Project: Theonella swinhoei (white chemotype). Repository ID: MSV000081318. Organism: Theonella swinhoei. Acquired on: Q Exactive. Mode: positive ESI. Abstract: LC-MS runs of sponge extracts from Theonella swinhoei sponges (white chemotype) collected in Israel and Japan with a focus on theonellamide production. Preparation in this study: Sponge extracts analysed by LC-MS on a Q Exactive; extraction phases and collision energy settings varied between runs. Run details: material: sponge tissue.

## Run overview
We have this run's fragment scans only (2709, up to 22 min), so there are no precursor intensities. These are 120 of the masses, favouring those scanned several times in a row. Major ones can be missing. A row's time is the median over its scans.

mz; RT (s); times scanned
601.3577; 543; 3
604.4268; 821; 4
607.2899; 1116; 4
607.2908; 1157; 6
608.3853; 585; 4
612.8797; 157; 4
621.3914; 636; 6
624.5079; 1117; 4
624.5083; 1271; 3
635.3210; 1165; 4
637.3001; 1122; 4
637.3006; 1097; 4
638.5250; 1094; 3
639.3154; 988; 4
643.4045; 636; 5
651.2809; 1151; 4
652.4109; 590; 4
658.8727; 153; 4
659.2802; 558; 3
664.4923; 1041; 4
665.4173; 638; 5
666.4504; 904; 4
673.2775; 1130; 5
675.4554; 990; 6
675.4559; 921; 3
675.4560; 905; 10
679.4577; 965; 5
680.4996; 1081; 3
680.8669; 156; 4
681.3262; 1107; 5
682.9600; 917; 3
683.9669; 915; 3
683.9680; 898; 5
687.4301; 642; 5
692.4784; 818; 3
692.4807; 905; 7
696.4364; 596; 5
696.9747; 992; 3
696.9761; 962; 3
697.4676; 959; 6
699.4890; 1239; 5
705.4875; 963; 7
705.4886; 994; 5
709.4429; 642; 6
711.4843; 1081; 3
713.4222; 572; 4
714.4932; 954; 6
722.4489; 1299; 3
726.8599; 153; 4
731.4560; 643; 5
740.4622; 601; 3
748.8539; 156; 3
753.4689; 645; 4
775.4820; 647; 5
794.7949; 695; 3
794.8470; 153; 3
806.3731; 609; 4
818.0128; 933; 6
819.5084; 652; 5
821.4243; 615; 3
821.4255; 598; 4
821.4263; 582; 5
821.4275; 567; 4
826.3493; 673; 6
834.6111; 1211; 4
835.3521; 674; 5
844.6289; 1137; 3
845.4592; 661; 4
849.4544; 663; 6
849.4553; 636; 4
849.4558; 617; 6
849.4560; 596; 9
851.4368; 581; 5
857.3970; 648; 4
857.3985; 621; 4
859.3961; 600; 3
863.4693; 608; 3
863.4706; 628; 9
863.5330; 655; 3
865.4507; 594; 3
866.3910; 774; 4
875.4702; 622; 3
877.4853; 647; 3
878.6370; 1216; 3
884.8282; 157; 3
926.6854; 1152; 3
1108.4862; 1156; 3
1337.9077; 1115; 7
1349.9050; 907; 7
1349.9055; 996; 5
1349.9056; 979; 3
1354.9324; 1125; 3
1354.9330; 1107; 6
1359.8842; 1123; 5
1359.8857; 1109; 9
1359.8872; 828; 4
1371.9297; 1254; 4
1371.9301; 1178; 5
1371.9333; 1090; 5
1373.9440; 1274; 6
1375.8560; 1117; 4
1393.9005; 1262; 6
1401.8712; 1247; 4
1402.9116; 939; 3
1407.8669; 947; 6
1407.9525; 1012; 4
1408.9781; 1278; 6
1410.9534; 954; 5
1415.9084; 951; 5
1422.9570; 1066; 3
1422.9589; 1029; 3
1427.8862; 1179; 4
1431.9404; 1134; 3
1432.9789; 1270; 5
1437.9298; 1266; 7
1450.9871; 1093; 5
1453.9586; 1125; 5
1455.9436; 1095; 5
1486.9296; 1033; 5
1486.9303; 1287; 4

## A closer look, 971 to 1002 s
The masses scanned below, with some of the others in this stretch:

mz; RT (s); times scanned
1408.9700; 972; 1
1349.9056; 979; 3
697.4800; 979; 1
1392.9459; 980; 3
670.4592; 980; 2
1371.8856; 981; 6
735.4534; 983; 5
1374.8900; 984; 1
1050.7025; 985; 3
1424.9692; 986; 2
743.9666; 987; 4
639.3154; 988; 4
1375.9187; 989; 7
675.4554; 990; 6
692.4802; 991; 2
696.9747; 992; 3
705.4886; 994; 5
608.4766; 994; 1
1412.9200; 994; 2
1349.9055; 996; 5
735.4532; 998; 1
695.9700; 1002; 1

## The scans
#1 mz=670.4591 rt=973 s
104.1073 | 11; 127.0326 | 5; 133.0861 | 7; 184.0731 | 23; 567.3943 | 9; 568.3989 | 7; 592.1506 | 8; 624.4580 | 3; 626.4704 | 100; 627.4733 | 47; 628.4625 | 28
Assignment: Neutral losses: CO2 to 626.4704. By mass alone: 104.1073 C5H14NO+. No formula scored well. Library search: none.

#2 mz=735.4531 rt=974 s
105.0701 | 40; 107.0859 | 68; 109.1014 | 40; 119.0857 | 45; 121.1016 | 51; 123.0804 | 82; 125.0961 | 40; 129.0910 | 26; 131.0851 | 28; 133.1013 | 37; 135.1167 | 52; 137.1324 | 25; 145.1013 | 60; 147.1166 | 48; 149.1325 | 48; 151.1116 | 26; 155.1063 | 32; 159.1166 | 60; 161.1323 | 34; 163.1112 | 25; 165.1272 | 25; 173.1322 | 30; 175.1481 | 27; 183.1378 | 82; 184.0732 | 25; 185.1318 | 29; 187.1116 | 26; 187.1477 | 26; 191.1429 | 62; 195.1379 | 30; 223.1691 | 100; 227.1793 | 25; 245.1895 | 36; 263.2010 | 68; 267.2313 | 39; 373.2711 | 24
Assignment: By mass alone: 149.1325 C11H17+, 145.1013 C11H13+, 137.1324 C10H17+, 135.1167 C10H15+, 133.1013 C10H13+, 121.1016 C9H13+, 119.0857 C9H11+, 109.1014 C8H13+, 107.0859 C8H11+, 105.0701 C8H9+. No formula scored well. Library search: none.

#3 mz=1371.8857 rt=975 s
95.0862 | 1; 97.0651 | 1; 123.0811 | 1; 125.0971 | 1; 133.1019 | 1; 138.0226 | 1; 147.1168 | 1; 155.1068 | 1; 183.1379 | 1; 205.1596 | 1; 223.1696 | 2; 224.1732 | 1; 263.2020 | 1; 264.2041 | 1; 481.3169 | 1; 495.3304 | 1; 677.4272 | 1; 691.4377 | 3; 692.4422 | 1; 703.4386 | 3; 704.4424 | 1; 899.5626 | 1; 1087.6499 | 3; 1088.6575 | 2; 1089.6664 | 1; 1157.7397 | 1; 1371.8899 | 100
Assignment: By mass alone: 147.1168 C11H15+, 133.1019 C10H13+, 125.0971 C8H13O+, 123.0811 C8H11O+, 97.0651 C6H9O+, 95.0862 C7H11+. No formula scored well. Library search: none.

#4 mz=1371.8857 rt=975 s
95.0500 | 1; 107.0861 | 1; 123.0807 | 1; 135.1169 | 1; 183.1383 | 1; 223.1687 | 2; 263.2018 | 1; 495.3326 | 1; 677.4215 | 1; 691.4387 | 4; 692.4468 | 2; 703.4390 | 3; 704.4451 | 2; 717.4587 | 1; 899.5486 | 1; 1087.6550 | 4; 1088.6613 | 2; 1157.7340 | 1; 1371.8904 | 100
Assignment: By mass alone: 135.1169 C10H15+, 107.0861 C8H11+, 95.0500 C6H7O+. No formula scored well. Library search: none.

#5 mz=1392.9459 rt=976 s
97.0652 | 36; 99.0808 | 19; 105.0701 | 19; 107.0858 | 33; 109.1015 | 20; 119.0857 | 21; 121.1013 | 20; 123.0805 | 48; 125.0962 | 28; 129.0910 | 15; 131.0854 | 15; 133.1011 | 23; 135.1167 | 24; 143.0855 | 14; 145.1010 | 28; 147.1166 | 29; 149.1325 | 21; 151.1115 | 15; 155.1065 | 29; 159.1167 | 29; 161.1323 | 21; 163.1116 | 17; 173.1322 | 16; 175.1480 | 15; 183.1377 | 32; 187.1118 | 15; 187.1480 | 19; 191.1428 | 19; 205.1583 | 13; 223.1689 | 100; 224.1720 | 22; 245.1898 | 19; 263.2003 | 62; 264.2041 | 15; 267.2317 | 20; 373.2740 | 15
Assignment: Tentative composition C77H134NO20+. Confidence 0.78.
Fragment ions:
373.2740 C24H37O3+
187.1480 C14H19+
187.1118 C13H15O+
183.1377 C11H19O2+
175.1480 C13H19+
173.1322 C13H17+
163.1116 C11H15O+
161.1323 C12H17+
159.1167 C12H15+
155.1065 C9H15O2+
151.1115 C10H15O+
149.1325 C11H17+
147.1166 C11H15+
145.1010 C11H13+
143.0855 C11H11+
135.1167 C10H15+
133.1011 C10H13+
131.0854 C10H11+
129.0910 C7H13O2+
125.0962 C8H13O+
123.0805 C8H11O+
121.1013 C9H13+
119.0857 C9H11+
109.1015 C8H13+
107.0858 C8H11+
105.0701 C8H9+
99.0808 C6H11O+
97.0652 C6H9O+

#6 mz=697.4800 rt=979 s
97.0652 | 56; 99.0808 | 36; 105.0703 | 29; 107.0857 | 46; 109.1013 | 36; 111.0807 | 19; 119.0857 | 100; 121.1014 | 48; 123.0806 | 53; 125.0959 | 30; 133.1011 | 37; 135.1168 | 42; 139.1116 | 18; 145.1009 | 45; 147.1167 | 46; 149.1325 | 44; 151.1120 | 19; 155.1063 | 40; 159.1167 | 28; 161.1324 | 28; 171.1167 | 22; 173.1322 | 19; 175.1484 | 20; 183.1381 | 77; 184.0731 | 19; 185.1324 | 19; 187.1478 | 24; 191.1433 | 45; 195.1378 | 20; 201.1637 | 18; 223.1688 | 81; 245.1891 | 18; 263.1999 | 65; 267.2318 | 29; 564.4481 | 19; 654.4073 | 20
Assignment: By mass alone: 149.1325 C11H17+, 147.1167 C11H15+, 135.1168 C10H15+, 133.1011 C10H13+, 121.1014 C9H13+, 119.0857 C9H11+, 111.0807 C7H11O+, 109.1013 C8H13+, 107.0857 C8H11+, 105.0703 C8H9+, 99.0808 C6H11O+, 97.0652 C6H9O+. No formula scored well. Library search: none.

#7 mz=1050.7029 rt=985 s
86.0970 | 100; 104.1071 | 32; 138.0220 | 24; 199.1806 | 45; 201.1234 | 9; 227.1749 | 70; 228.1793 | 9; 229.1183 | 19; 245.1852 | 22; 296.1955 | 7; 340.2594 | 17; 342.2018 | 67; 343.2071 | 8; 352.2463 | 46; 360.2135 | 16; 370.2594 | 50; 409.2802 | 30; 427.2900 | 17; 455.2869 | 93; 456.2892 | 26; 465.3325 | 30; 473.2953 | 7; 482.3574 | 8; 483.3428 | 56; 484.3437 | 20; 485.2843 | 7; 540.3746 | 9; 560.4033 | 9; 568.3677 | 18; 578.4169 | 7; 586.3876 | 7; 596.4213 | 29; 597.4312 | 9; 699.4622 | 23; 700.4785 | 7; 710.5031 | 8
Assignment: Likely formula C54H95N7O13 ([M+H]+, ion C54H96N7O13+). Confidence 0.85.
Fragment ions:
699.4622 C40H63N2O8+
597.4312 C36H57N2O5+
596.4213 C34H54N5O4+
586.3876 C33H52N3O6+
482.3574 C21H48N5O7+
370.2594 C20H36NO5+
360.2135 C16H30N3O6+
229.1183 C10H17N2O4+
201.1234 C9H17N2O3+
199.1806 C11H23N2O+
104.1071 C5H14NO+
86.0970 C5H12N+

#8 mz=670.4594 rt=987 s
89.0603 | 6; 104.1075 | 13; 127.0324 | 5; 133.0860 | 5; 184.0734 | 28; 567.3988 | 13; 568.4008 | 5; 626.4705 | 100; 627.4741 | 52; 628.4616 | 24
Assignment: Neutral losses: CO2 to 626.4705. By mass alone: 104.1075 C5H14NO+, 89.0603 C4H9O2+. No formula scored well. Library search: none.

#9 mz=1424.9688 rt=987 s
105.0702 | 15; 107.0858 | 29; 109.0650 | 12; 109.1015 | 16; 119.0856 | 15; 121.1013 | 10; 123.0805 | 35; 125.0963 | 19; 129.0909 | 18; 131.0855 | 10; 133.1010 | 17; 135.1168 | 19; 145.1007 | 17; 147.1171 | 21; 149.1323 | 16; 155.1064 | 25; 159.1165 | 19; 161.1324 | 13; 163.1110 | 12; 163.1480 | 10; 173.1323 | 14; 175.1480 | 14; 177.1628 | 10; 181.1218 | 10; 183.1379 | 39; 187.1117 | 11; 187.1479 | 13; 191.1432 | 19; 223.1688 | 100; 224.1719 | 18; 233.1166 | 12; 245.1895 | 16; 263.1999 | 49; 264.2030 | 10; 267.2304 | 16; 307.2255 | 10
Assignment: Tentative composition C78H138NO21+. This ion alone may not settle the call. Confidence 0.66.
Fragment ions:
191.1432 C13H19O+
187.1117 C13H15O+
183.1379 C11H19O2+
175.1480 C13H19+
173.1323 C13H17+
163.1480 C12H19+
161.1324 C12H17+
159.1165 C12H15+
155.1064 C9H15O2+
149.1323 C11H17+
147.1171 C11H15+
135.1168 C10H15+
133.1010 C10H13+
131.0855 C10H11+
129.0909 C7H13O2+
125.0963 C8H13O+
123.0805 C8H11O+
121.1013 C9H13+
119.0856 C9H11+
109.1015 C8H13+
109.0650 C7H9O+
107.0858 C8H11+
105.0702 C8H9+

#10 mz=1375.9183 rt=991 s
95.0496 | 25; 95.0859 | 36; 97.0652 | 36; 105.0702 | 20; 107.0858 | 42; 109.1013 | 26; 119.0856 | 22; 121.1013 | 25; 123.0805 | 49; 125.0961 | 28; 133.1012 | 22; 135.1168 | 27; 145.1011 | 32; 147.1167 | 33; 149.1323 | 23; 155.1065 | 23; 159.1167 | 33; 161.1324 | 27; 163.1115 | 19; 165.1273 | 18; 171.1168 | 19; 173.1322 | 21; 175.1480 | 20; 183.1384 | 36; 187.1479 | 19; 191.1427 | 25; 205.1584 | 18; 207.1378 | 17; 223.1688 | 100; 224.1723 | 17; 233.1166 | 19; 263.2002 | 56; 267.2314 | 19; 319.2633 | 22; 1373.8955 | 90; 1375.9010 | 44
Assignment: Tentative composition C77H131O20+. Confidence 0.83.
Fragment ions:
319.2633 C21H35O2+
207.1378 C13H19O2+
183.1384 C11H19O2+
175.1480 C13H19+
173.1322 C13H17+
171.1168 C13H15+
165.1273 C11H17O+
163.1115 C11H15O+
161.1324 C12H17+
159.1167 C12H15+
155.1065 C9H15O2+
149.1323 C11H17+
147.1167 C11H15+
145.1011 C11H13+
135.1168 C10H15+
133.1012 C10H13+
125.0961 C8H13O+
123.0805 C8H11O+
121.1013 C9H13+
119.0856 C9H11+
109.1013 C8H13+
107.0858 C8H11+
105.0702 C8H9+
97.0652 C6H9O+
95.0859 C7H11+
95.0496 C6H7O+

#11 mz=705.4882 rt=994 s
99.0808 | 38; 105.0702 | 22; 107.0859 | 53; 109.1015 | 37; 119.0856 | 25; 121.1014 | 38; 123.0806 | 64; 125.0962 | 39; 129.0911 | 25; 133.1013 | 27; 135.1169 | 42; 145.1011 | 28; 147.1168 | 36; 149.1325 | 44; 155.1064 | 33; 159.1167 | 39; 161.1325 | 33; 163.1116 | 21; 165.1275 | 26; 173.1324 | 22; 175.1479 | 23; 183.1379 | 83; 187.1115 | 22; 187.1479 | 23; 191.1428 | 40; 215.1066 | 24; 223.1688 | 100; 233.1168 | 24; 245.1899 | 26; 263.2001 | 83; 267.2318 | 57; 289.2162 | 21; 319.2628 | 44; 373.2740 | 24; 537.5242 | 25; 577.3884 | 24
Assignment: By mass alone: 173.1324 C13H17+, 161.1325 C12H17+, 149.1325 C11H17+, 147.1168 C11H15+, 145.1011 C11H13+, 135.1169 C10H15+, 133.1013 C10H13+, 121.1014 C9H13+, 119.0856 C9H11+, 109.1015 C8H13+, 107.0859 C8H11+, 105.0702 C8H9+, 99.0808 C6H11O+. No formula scored well. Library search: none.

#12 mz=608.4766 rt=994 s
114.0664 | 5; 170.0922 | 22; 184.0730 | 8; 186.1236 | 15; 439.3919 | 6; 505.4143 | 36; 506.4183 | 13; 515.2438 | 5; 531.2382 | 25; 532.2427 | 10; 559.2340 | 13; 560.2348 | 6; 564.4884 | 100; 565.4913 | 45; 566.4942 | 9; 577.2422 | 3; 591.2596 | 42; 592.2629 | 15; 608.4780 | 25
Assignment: Neutral losses: CO2 to 564.4884. By mass alone: 114.0664 C4H8N3O+. No formula scored well. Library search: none.

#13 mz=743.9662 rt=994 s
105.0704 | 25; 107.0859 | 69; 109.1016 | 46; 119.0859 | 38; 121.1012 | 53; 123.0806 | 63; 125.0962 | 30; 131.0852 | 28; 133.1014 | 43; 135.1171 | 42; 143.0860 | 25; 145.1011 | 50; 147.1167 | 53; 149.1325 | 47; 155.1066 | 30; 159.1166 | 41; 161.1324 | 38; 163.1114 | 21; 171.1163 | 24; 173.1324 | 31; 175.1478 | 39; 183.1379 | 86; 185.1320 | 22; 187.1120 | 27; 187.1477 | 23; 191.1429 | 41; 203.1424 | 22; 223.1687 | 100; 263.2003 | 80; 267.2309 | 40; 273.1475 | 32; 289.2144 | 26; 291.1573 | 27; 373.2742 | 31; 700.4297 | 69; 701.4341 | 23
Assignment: By mass alone: 161.1324 C12H17+, 149.1325 C11H17+, 145.1011 C11H13+, 143.0860 C11H11+, 135.1171 C10H15+, 133.1014 C10H13+, 121.1012 C9H13+, 119.0859 C9H11+, 109.1016 C8H13+, 107.0859 C8H11+, 105.0704 C8H9+. No formula scored well. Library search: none.

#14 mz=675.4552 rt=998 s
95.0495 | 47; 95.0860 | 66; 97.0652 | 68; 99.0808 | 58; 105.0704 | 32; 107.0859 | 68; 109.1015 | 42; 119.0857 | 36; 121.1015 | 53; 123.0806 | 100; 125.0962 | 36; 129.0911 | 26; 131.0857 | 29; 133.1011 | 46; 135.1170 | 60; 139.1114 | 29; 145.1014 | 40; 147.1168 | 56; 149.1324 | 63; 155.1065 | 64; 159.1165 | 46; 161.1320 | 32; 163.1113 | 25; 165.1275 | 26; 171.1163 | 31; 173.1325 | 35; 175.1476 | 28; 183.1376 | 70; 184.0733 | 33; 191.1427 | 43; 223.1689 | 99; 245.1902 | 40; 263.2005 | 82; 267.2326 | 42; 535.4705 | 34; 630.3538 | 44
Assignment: By mass alone: 173.1325 C13H17+, 149.1324 C11H17+, 147.1168 C11H15+, 145.1014 C11H13+, 135.1170 C10H15+, 133.1011 C10H13+, 131.0857 C10H11+, 121.1015 C9H13+, 119.0857 C9H11+, 109.1015 C8H13+, 107.0859 C8H11+, 105.0704 C8H9+, 99.0808 C6H11O+, 97.0652 C6H9O+, 95.0860 C7H11+, 95.0495 C6H7O+. No formula scored well. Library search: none.

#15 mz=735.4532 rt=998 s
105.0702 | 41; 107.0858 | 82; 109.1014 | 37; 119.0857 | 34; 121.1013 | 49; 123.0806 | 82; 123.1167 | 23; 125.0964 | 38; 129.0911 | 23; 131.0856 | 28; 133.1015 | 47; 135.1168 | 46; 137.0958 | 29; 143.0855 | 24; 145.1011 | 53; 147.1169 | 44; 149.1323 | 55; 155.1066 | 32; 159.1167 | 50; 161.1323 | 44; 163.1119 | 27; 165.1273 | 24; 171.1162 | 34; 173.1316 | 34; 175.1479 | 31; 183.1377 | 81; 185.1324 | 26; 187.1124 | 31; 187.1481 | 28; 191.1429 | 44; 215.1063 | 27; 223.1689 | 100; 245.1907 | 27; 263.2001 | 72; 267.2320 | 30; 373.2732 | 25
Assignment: By mass alone: 147.1169 C11H15+, 145.1011 C11H13+, 143.0855 C11H11+, 135.1168 C10H15+, 133.1015 C10H13+, 131.0856 C10H11+, 125.0964 C8H13O+, 123.1167 C9H15+, 121.1013 C9H13+, 119.0857 C9H11+, 109.1014 C8H13+, 107.0858 C8H11+, 105.0702 C8H9+. No formula scored well. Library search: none.

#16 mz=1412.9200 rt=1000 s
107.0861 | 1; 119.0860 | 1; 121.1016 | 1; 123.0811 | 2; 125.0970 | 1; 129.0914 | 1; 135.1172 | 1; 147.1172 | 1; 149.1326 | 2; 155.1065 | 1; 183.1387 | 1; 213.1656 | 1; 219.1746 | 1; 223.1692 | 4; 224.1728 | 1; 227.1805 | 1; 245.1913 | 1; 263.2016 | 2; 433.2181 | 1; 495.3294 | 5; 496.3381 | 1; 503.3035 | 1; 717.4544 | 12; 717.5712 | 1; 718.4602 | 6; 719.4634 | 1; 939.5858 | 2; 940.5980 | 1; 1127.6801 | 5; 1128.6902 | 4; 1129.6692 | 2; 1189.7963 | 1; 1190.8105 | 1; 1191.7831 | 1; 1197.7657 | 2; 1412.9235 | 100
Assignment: Tentative composition C78H132NaO20+. What was isolated is the M+1 isotope of that ion. Confidence 0.72.

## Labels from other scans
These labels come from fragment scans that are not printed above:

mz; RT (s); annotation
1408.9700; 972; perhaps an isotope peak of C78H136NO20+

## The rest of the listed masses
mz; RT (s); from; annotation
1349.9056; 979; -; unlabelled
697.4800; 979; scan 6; unlabelled
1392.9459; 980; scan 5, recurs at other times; tentatively C77H134NO20+ (perhaps background, or a peak's tail)
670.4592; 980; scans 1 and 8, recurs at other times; unlabelled (perhaps background, or a peak's tail)
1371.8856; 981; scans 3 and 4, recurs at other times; unlabelled (perhaps background, or a peak's tail)
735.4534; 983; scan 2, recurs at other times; unlabelled (perhaps background, or a peak's tail)
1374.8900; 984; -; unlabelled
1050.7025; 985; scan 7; probably C54H95N7O13 [M+H]+
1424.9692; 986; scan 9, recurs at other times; tentatively C78H138NO21+ (perhaps background, or a peak's tail)
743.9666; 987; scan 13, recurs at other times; unlabelled (perhaps background, or a peak's tail)
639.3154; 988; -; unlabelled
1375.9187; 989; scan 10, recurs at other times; tentatively C77H131O20+ (perhaps background, or a peak's tail)
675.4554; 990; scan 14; unlabelled
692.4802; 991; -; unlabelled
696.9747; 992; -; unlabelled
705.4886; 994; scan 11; unlabelled
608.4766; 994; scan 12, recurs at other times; unlabelled (perhaps background, or a peak's tail)
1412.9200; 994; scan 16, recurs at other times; perhaps an isotope peak of C78H132NaO20+ (perhaps background, or a peak's tail)
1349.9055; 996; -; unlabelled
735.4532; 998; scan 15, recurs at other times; unlabelled (perhaps background, or a peak's tail)
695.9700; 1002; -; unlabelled